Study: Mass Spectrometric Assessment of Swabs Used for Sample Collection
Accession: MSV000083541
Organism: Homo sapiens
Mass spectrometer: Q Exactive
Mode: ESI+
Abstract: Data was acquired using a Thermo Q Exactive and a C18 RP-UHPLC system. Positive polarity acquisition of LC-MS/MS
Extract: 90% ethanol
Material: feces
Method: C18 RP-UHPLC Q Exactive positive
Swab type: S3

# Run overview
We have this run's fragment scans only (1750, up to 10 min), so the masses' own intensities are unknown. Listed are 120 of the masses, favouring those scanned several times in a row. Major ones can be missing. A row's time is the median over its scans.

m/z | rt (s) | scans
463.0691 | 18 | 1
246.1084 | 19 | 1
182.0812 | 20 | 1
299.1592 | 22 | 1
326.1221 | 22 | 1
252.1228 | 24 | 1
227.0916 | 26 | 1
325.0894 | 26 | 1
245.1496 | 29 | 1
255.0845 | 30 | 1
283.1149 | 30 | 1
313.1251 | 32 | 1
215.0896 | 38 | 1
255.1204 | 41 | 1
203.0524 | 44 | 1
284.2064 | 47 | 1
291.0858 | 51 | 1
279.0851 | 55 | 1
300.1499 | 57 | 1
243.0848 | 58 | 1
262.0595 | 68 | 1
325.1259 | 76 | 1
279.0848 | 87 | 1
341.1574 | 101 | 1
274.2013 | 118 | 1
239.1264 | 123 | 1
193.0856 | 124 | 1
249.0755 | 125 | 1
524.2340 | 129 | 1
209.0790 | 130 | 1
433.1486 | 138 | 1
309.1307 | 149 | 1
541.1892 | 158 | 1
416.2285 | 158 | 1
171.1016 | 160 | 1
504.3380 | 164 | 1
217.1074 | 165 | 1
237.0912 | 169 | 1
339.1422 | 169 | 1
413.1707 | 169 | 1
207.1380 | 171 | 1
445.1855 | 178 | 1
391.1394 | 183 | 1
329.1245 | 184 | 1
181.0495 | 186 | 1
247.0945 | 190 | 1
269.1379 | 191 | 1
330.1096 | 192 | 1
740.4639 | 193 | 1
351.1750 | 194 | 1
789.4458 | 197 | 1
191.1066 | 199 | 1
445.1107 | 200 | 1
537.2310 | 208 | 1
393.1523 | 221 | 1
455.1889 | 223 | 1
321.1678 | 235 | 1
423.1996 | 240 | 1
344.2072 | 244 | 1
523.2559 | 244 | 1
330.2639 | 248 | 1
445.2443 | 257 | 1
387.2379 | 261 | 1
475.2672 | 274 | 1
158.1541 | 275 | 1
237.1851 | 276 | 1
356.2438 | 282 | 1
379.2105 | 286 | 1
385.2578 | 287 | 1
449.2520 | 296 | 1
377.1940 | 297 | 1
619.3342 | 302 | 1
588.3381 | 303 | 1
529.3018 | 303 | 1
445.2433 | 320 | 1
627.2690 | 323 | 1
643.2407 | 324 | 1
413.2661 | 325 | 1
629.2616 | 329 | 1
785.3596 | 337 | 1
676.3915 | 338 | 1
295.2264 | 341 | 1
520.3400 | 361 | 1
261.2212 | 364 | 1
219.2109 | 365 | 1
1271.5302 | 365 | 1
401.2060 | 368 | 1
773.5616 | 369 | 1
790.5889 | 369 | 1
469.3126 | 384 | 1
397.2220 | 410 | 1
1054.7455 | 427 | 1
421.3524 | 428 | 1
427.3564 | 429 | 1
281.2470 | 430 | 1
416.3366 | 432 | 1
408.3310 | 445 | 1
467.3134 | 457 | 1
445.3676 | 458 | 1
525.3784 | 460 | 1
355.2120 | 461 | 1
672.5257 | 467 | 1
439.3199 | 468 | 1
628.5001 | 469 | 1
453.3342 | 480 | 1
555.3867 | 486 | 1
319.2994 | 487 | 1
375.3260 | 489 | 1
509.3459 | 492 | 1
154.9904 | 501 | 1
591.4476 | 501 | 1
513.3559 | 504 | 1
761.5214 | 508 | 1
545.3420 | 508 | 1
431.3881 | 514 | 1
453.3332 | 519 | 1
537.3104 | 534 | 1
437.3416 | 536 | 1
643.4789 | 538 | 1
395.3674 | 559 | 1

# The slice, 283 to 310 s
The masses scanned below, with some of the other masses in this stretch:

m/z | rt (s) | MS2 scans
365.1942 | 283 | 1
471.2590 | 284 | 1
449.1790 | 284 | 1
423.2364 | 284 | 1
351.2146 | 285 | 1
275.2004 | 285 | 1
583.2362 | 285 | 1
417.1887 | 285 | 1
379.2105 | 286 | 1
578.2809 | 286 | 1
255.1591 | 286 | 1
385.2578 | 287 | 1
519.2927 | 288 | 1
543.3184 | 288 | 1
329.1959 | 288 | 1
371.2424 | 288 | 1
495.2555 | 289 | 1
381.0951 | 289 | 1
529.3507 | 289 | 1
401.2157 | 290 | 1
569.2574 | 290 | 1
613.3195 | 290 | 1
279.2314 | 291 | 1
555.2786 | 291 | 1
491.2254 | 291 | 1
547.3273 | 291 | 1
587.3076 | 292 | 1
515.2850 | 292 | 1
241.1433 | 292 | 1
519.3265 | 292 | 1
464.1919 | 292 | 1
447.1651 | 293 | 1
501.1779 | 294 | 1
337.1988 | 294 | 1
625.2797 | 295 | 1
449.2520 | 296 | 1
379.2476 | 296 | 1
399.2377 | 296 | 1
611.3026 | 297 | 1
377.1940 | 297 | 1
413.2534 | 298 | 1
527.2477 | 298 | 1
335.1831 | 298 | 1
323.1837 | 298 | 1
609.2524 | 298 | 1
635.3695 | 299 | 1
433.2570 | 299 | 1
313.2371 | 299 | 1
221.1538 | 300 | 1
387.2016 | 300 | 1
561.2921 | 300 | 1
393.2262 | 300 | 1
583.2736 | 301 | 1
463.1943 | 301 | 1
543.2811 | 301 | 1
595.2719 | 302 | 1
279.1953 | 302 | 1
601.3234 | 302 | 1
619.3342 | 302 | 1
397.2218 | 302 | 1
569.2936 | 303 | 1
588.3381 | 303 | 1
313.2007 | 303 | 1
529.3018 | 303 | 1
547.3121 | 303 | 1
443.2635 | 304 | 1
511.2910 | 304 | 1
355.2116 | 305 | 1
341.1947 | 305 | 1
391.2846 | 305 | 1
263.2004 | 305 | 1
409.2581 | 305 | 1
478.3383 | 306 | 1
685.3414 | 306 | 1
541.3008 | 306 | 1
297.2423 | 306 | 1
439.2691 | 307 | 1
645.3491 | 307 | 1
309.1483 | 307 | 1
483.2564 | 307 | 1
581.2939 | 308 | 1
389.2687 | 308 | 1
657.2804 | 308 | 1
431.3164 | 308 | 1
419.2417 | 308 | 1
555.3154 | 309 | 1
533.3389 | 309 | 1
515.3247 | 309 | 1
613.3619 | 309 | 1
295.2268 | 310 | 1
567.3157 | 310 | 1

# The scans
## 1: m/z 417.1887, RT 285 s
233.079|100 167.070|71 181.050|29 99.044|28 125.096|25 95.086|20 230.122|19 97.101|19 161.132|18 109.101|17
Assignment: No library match. Candidate ion formulas, none certain: C21H30NaO7+ 0.21. Low-mass fragments fit 161.132 C12H17+, 109.101 C8H13+, 99.044 C5H7O2+, 97.101 C7H13+, 95.086 C7H11+.

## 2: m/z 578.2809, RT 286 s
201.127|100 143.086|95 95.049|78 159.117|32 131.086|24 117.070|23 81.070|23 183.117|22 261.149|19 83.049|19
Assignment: Ion C26H44NO13+, likely [M+NH4]+ of C26H40O13; structure open.
Peak assignments:
261.149 C16H21O3+
201.127 C14H17O+
183.117 C14H15+
159.117 C12H15+
143.086 C11H11+
131.086 C10H11+
117.070 C9H9+
95.049 C6H7O+
83.049 C5H7O+
81.070 C6H9+

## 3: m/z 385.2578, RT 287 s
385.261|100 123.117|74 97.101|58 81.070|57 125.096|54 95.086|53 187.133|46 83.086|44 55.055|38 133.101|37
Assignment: Tentative composition C21H37O6+.
Peak assignments:
385.261 C21H37O6+ precursor
187.133 C10H19O3+ loss of C11H18O3
133.101 C10H13+
123.117 C9H15+
97.101 C7H13+
95.086 C7H11+
83.086 C6H11+
81.070 C6H9+
55.055 C4H7+

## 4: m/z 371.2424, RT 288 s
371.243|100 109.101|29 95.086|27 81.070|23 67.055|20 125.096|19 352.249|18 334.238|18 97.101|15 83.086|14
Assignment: Tentative composition C20H35O6+. A better scan would help confirm this.
Peak assignments:
371.243 C20H35O6+ precursor
109.101 C8H13+
97.101 C7H13+
95.086 C7H11+
83.086 C6H11+
81.070 C6H9+
67.055 C5H7+

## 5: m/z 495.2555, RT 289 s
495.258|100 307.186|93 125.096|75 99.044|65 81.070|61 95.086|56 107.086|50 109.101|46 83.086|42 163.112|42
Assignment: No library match. Candidate ion formulas, none certain: C21H39N2O11+ 0.25. Low-mass fragments fit 163.112 C11H15O+, 109.101 C8H13+, 107.086 C8H11+, 99.044 C5H7O2+, 95.086 C7H11+, 83.086 C6H11+, 81.070 C6H9+.

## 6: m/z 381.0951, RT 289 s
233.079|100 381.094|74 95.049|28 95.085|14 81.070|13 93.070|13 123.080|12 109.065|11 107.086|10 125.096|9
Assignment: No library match. Candidate ion formulas, none certain: C14H22O10P+ 0.16. Low-mass fragments fit 123.080 C8H11O+, 109.065 C7H9O+, 107.086 C8H11+, 95.085 C7H11+, 95.049 C6H7O+, 93.070 C7H9+, 81.070 C6H9+.

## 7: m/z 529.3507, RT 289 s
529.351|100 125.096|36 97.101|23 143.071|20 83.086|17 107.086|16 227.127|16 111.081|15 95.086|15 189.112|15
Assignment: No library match. No confident formula. Low-mass fragments fit 143.071 C7H11O3+, 111.081 C7H11O+, 107.086 C8H11+, 97.101 C7H13+, 95.086 C7H11+, 83.086 C6H11+.

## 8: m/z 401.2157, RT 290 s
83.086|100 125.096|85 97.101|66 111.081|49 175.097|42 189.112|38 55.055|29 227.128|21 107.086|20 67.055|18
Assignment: Tentative composition C20H33O8+.
Peak assignments:
227.128 C12H19O4+ loss of C8H14O4
189.112 C9H17O4+
175.097 C8H15O4+
111.081 C7H11O+
107.086 C8H11+
97.101 C7H13+
83.086 C6H11+
67.055 C5H7+
55.055 C4H7+

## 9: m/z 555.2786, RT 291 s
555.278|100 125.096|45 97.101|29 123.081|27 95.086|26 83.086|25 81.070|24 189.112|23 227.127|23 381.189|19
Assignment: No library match. Candidate ion formulas, none certain: C26H44NaO11+ 0.12. Low-mass fragments fit 123.081 C8H11O+, 97.101 C7H13+, 95.086 C7H11+, 83.086 C6H11+, 81.070 C6H9+.

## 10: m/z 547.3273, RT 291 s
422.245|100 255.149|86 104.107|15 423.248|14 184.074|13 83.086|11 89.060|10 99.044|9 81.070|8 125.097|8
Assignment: Ion C32H43N4O4+, likely [M+H]+ of C32H42N4O4; structure open. A better scan would help confirm this.
Peak assignments:
422.245 C25H32N3O3+ loss of C7H11NO
255.149 C16H19N2O+
104.107 C5H14NO+
99.044 C5H7O2+
83.086 C6H11+
81.070 C6H9+

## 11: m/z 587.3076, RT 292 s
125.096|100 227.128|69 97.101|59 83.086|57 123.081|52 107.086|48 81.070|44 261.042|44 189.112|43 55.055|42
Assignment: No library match. Candidate ion formulas, none certain: C30H43N4O8+ 0.10. Low-mass fragments fit 123.081 C8H11O+, 107.086 C8H11+, 97.101 C7H13+, 83.086 C6H11+, 81.070 C6H9+, 55.055 C4H7+.

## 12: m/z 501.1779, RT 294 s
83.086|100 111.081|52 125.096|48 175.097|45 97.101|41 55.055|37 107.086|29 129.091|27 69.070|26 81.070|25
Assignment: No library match. Candidate ion formulas, none certain: C23H33O10S+ 0.71. If C23H33O10S+: assigned ions: 175.097 C8H15O4+, 129.091 C7H13O2+, 111.081 C7H11O+, 107.086 C8H11+, 97.101 C7H13+, 83.086 C6H11+, 81.070 C6H9+, 69.070 C5H9+, 55.055 C4H7+.

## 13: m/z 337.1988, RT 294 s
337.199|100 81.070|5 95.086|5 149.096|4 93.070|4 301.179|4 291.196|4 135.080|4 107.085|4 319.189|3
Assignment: Tentative composition C17H30NaO5+. This ion alone may not settle the call.
Peak assignments:
337.199 C17H30NaO5+ precursor
319.189 C17H28NaO4+ loss of H2O
149.096 C10H13O+
135.080 C9H11O+
107.085 C8H11+
95.086 C7H11+
93.070 C7H9+
81.070 C6H9+

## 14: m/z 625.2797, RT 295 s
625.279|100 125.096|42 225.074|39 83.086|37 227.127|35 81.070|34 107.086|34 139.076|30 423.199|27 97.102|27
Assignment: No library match. No confident formula. Low-mass fragments fit 139.076 C8H11O2+, 107.086 C8H11+, 97.102 C7H13+, 83.086 C6H11+, 81.070 C6H9+.

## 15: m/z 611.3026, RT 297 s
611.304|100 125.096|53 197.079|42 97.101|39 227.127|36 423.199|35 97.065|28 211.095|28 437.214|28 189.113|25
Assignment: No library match. Candidate ion formulas, none certain: C29H48NaO12+ 0.20. Low-mass fragments fit 97.101 C7H13+, 97.065 C6H9O+.

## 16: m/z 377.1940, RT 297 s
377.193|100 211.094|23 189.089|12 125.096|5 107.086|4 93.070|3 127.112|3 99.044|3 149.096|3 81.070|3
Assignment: [M+Na]+ of C19H30O6; a weak lead is CC(=O)OC1C(O)C(C)(O)C(C=CC(=O)O)C2(C)CCCC(C)(C)C12 or something close to it. A better scan would help confirm this.
Peak assignments:
377.193 C19H30NaO6+ precursor
211.094 C9H16NaO4+ loss of C10H14O2
189.089 C10H14NaO2+ loss of C9H16O4
149.096 C10H13O+
127.112 C8H15O+
107.086 C8H11+
99.044 C5H7O2+
93.070 C7H9+
81.070 C6H9+
Possible structures for C19H30O6 [M+Na]+ (probability):
CC(=O)OC1C(O)C(C)(O)C(C=CC(=O)O)C2(C)CCCC(C)(C)C12 38%
other 62%

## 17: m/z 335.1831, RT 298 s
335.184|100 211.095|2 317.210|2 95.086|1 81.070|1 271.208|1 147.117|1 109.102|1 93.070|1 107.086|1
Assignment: Tentative composition C17H28NaO5+. This ion alone may not settle the call.
Peak assignments:
335.184 C17H28NaO5+ precursor
211.095 C9H16NaO4+ loss of C8H12O
147.117 C11H15+ loss of C6H13NaO5
109.102 C8H13+
107.086 C8H11+
95.086 C7H11+
93.070 C7H9+
81.070 C6H9+

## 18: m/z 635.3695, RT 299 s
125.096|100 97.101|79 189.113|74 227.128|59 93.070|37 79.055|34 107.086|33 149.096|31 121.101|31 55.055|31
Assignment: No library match. Candidate ion formulas, none certain: C35H56O8P+ 0.30. Low-mass fragments fit 149.096 C10H13O+, 107.086 C8H11+, 97.101 C7H13+, 93.070 C7H9+, 79.055 C6H7+, 55.055 C4H7+.

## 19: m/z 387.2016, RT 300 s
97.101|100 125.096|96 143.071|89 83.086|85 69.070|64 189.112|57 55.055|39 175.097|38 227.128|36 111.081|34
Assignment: Ion C19H31O8+, likely [M+H]+ of C19H30O8; structure open.
Peak assignments:
227.128 C12H19O4+ loss of C7H12O4
189.112 C9H17O4+ loss of C10H14O4
175.097 C8H15O4+
143.071 C7H11O3+
111.081 C7H11O+
97.101 C7H13+
83.086 C6H11+
69.070 C5H9+
55.055 C4H7+

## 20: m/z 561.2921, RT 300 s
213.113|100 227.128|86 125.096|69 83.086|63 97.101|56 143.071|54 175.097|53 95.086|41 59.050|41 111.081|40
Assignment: Tentative composition C27H45O12+.
Peak assignments:
227.128 C12H19O4+
213.113 C11H17O4+
175.097 C8H15O4+
143.071 C7H11O3+
111.081 C7H11O+
97.101 C7H13+
95.086 C7H11+
83.086 C6H11+
59.050 C3H7O+

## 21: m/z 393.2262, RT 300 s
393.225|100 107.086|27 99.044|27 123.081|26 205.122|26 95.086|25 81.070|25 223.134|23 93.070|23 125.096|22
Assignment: Ion C20H34NaO6+, likely [M+Na]+ of C20H34O6; structure open.
Peak assignments:
393.225 C20H34NaO6+ precursor
223.134 C13H19O3+ loss of C7H15NaO3
205.122 C13H17O2+
123.081 C8H11O+
107.086 C8H11+
99.044 C5H7O2+
95.086 C7H11+
93.070 C7H9+
81.070 C6H9+

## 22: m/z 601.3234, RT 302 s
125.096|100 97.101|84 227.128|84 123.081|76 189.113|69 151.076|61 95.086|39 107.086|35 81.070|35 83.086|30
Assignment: Tentative composition C30H49O12+. This ion alone may not settle the call.
Peak assignments:
227.128 C12H19O4+
189.113 C9H17O4+
151.076 C9H11O2+
123.081 C8H11O+
107.086 C8H11+
97.101 C7H13+
95.086 C7H11+
83.086 C6H11+
81.070 C6H9+

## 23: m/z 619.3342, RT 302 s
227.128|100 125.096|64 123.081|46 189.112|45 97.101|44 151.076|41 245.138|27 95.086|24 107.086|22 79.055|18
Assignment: Tentative composition C30H51O13+.
Peak assignments:
245.138 C12H21O5+
227.128 C12H19O4+
189.112 C9H17O4+
151.076 C9H11O2+
123.081 C8H11O+
107.086 C8H11+
97.101 C7H13+
95.086 C7H11+
79.055 C6H7+

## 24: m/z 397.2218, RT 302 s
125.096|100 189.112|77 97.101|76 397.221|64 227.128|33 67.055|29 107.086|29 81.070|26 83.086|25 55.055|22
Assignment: Tentative composition C21H33O7+. This ion alone may not settle the call.
Peak assignments:
397.221 C21H33O7+ precursor
227.128 C12H19O4+ loss of C9H14O3
189.112 C9H17O4+
107.086 C8H11+
97.101 C7H13+
83.086 C6H11+
81.070 C6H9+
67.055 C5H7+
55.055 C4H7+

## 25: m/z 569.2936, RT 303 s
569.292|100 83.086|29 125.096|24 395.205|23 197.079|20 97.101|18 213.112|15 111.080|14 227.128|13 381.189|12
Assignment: Tentative composition C27H46NaO11+.
Peak assignments:
569.292 C27H46NaO11+ precursor
395.205 C19H32NaO7+ loss of C8H14O4
381.189 C18H30NaO7+ loss of C9H16O4
227.128 C12H19O4+
213.112 C11H17O4+
197.079 C8H14NaO4+
111.080 C7H11O+
97.101 C7H13+
83.086 C6H11+

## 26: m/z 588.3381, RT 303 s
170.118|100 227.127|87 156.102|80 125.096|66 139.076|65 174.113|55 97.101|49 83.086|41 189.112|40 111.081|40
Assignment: Tentative composition C29H50NO11+.
Peak assignments:
227.127 C12H19O4+
189.112 C9H17O4+
174.113 C8H16NO3+
170.118 C9H16NO2+
156.102 C8H14NO2+
139.076 C8H11O2+
111.081 C7H11O+
97.101 C7H13+
83.086 C6H11+

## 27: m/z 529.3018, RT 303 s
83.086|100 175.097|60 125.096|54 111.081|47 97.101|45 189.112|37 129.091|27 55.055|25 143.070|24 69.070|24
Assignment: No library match. Candidate ion formulas, none certain: C27H45O10+ 0.51; C28H41N4O6+ 0.21; C28H49O5S2+ 0.09. If C27H45O10+: peaks explained: 189.112 C9H17O4+, 175.097 C8H15O4+, 143.070 C7H11O3+, 129.091 C7H13O2+, 111.081 C7H11O+, 97.101 C7H13+, 83.086 C6H11+, 69.070 C5H9+, 55.055 C4H7+.

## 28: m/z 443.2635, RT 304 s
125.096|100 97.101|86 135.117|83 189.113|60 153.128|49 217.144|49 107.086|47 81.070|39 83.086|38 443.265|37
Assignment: The ion is C23H39O8+.
Peak assignments:
443.265 C23H39O8+ precursor
217.144 C11H21O4+
189.113 C9H17O4+
153.128 C10H17O+
135.117 C10H15+
107.086 C8H11+
97.101 C7H13+
83.086 C6H11+
81.070 C6H9+

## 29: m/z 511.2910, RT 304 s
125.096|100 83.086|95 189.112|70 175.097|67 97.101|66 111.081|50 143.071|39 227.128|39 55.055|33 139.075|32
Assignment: Tentative composition C27H43O9+.
Peak assignments:
227.128 C12H19O4+
189.112 C9H17O4+
175.097 C8H15O4+
143.071 C7H11O3+
139.075 C8H11O2+
111.081 C7H11O+
97.101 C7H13+
83.086 C6H11+
55.055 C4H7+

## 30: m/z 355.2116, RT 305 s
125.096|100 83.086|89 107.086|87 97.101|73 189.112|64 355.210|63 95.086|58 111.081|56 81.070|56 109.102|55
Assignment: Tentative composition C19H31O6+.
Peak assignments:
355.210 C19H31O6+ precursor
189.112 C9H17O4+ loss of C10H14O2
111.081 C7H11O+
109.102 C8H13+
107.086 C8H11+
97.101 C7H13+
95.086 C7H11+
83.086 C6H11+
81.070 C6H9+

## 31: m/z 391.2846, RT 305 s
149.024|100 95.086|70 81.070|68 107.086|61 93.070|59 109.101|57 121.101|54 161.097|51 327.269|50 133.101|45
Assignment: Ion C24H39O4+, likely [M+H]+ of C24H38O4; structure open.
Peak assignments:
327.269 C23H35O+ loss of CH2O2 + H2O
161.097 C11H13O+
149.024 C8H5O3+
133.101 C10H13+
109.101 C8H13+
107.086 C8H11+
95.086 C7H11+
93.070 C7H9+
81.070 C6H9+

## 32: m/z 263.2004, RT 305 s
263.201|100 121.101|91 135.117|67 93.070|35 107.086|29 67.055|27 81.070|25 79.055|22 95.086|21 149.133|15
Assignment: The ion is C17H27O2+. Class: Fatty Acyls.
Peak assignments:
263.201 C17H27O2+ precursor
149.133 C11H17+ loss of C6H10O2
135.117 C10H15+ loss of C7H12O2
107.086 C8H11+ loss of C9H16O2
95.086 C7H11+ loss of C10H16O2
93.070 C7H9+ loss of C10H18O2
81.070 C6H9+ loss of C11H18O2
79.055 C6H7+ loss of C11H20O2
67.055 C5H7+ loss of C12H20O2

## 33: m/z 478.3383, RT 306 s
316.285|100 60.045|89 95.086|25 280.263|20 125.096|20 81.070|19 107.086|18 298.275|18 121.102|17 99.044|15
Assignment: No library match. Candidate ion formulas, none certain: C24H48NO8+ 0.32. Losses from the precursor: C6H10O5 to 316.285, C6H12O6 to 298.275. Low-mass fragments fit 107.086 C8H11+, 99.044 C5H7O2+, 95.086 C7H11+, 81.070 C6H9+, 60.045 C2H6NO+.

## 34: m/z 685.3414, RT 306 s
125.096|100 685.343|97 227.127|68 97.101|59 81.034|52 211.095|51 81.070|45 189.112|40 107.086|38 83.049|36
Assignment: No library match. Candidate ion formulas, none certain: C32H54NaO14+ 0.16. Low-mass fragments fit 107.086 C8H11+, 97.101 C7H13+, 83.049 C5H7O+, 81.070 C6H9+, 81.034 C5H5O+.

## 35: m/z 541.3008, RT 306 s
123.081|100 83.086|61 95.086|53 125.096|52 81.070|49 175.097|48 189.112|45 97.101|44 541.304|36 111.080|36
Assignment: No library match. Candidate ion formulas, none certain: C28H45O10+ 0.88. If C28H45O10+: peaks explained: 189.112 C9H17O4+, 175.097 C8H15O4+, 123.081 C8H11O+, 111.080 C7H11O+, 97.101 C7H13+, 95.086 C7H11+, 83.086 C6H11+, 81.070 C6H9+.

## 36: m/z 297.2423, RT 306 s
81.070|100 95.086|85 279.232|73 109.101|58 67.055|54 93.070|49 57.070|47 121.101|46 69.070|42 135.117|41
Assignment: The ion is C18H33O3+.
Peak assignments:
279.232 C18H31O2+ loss of H2O
135.117 C10H15+ loss of C8H18O3
109.101 C8H13+ loss of C10H20O3
95.086 C7H11+
93.070 C7H9+
81.070 C6H9+
69.070 C5H9+
67.055 C5H7+
57.070 C4H9+

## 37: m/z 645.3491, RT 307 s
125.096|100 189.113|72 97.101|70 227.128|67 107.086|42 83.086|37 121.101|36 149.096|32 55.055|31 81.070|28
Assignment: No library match. Candidate ion formulas, none certain: C32H53O13+ 0.27. Low-mass fragments fit 149.096 C10H13O+, 107.086 C8H11+, 97.101 C7H13+, 83.086 C6H11+, 81.070 C6H9+, 55.055 C4H7+.

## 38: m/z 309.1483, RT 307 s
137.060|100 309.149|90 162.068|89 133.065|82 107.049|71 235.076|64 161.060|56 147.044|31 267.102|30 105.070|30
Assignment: The ion is C20H21O3+.
Peak assignments:
309.149 C20H21O3+ precursor
267.102 C17H15O3+ loss of C3H6
235.076 C16H11O2+ loss of C4H10O
162.068 C10H10O2+•
161.060 C10H9O2+ loss of C10H12O
147.044 C9H7O2+ loss of C11H14O
137.060 C8H9O2+ loss of C12H12O
133.065 C9H9O+ loss of C11H12O2
107.049 C7H7O+
105.070 C8H9+

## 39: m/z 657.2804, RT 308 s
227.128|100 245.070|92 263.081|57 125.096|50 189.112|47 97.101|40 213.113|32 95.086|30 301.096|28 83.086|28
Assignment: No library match. Candidate ion formulas, none certain: C28H51O13P2+ 0.10. Low-mass fragments fit 97.101 C7H13+, 95.086 C7H11+, 83.086 C6H11+.

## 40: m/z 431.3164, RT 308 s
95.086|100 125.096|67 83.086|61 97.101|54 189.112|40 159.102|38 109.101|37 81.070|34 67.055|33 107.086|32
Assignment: Ion C27H43O4+, likely [M+H]+ of C27H42O4; structure open.
Peak assignments:
189.112 C9H17O4+
159.102 C8H15O3+
109.101 C8H13+
107.086 C8H11+
97.101 C7H13+
95.086 C7H11+
83.086 C6H11+
81.070 C6H9+
67.055 C5H7+

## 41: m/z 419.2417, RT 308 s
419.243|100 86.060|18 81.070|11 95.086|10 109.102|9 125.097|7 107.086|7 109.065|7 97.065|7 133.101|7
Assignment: Ion C22H36NaO6+, likely [M+Na]+ of C22H36O6; structure open. A better scan would help confirm this.
Peak assignments:
419.243 C22H36NaO6+ precursor
133.101 C10H13+
109.102 C8H13+
109.065 C7H9O+
107.086 C8H11+
97.065 C6H9O+
95.086 C7H11+
81.070 C6H9+

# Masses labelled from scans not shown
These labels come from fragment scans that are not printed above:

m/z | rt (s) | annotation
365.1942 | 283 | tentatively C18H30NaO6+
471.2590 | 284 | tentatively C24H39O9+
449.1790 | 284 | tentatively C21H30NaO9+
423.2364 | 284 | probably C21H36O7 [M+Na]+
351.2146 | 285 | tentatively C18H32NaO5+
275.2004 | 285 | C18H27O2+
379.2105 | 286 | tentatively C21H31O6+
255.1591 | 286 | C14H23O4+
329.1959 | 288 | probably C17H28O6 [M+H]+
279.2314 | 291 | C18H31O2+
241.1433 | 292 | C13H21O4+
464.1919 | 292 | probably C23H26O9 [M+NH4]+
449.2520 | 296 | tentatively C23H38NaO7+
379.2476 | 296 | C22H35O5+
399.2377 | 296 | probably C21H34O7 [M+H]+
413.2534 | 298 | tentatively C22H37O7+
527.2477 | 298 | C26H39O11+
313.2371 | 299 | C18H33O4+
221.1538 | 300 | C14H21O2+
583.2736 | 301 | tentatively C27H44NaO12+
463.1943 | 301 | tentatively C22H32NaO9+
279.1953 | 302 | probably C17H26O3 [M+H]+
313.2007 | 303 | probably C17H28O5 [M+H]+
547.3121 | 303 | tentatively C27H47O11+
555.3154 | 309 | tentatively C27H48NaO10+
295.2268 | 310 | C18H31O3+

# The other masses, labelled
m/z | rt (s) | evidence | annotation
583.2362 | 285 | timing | probably [M+Na]+ of the molecule that gives 578.2809 (C26H40O13)
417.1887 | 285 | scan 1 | unassigned
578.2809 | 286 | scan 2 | probably C26H40O13 [M+NH4]+
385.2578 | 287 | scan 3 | tentatively C21H37O6+
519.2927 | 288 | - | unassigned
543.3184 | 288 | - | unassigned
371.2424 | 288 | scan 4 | tentatively C20H35O6+
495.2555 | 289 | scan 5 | unassigned
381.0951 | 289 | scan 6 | unassigned
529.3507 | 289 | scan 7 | unassigned
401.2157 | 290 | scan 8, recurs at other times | tentatively C20H33O8+ (perhaps background, or a peak's tail)
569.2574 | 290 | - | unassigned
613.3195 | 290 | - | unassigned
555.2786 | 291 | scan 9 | unassigned
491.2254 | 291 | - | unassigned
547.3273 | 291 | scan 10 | probably C32H42N4O4 [M+H]+
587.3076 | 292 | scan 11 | unassigned
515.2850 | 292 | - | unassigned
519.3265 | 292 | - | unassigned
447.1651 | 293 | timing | probably [M+H]+ of the molecule that gives 464.1919 (C23H26O9)
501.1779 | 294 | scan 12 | unassigned
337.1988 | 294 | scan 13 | tentatively C17H30NaO5+
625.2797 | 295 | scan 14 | unassigned
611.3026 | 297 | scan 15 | unassigned
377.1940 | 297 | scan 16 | tentatively CC(=O)OC1C(O)C(C)(O)C(C=CC(=O)O)C2(C)CCCC(C)(C)C12 or an isomer, C19H30O6 [M+Na]+
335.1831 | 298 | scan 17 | tentatively C17H28NaO5+
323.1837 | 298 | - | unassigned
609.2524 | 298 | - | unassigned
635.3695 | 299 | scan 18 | unassigned
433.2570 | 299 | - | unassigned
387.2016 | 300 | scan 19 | probably C19H30O8 [M+H]+
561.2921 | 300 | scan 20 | tentatively C27H45O12+
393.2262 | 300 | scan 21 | probably C20H34O6 [M+Na]+
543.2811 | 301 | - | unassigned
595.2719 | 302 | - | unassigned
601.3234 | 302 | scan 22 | tentatively C30H49O12+
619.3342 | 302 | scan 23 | tentatively C30H51O13+
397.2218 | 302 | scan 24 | tentatively C21H33O7+
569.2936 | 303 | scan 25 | tentatively C27H46NaO11+
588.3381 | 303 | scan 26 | tentatively C29H50NO11+
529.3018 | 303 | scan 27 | unassigned
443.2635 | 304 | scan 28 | C23H39O8+
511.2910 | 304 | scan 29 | tentatively C27H43O9+
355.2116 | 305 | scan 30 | tentatively C19H31O6+
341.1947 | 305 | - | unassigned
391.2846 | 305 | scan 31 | probably C24H38O4 [M+H]+
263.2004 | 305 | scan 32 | C17H27O2+
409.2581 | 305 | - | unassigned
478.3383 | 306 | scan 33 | unassigned
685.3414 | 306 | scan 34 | unassigned
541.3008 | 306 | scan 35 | unassigned
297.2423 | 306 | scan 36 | C18H33O3+
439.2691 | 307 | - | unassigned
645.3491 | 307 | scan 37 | unassigned
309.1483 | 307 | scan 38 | C20H21O3+
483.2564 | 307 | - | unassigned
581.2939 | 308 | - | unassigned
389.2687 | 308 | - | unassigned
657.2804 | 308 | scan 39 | unassigned
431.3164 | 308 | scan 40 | probably C27H42O4 [M+H]+
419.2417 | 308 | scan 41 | probably C22H36O6 [M+Na]+
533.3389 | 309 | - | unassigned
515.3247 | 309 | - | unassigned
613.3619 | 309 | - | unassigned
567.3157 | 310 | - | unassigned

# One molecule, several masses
- At 286 s, 2 masses probably come from one molecule, C26H40O13: 578.2809 [M+NH4]+ and 583.2362 [M+Na]+.
- At 292 s, 2 masses probably come from one molecule, C23H26O9: 464.1919 [M+NH4]+ and 447.1651 [M+H]+.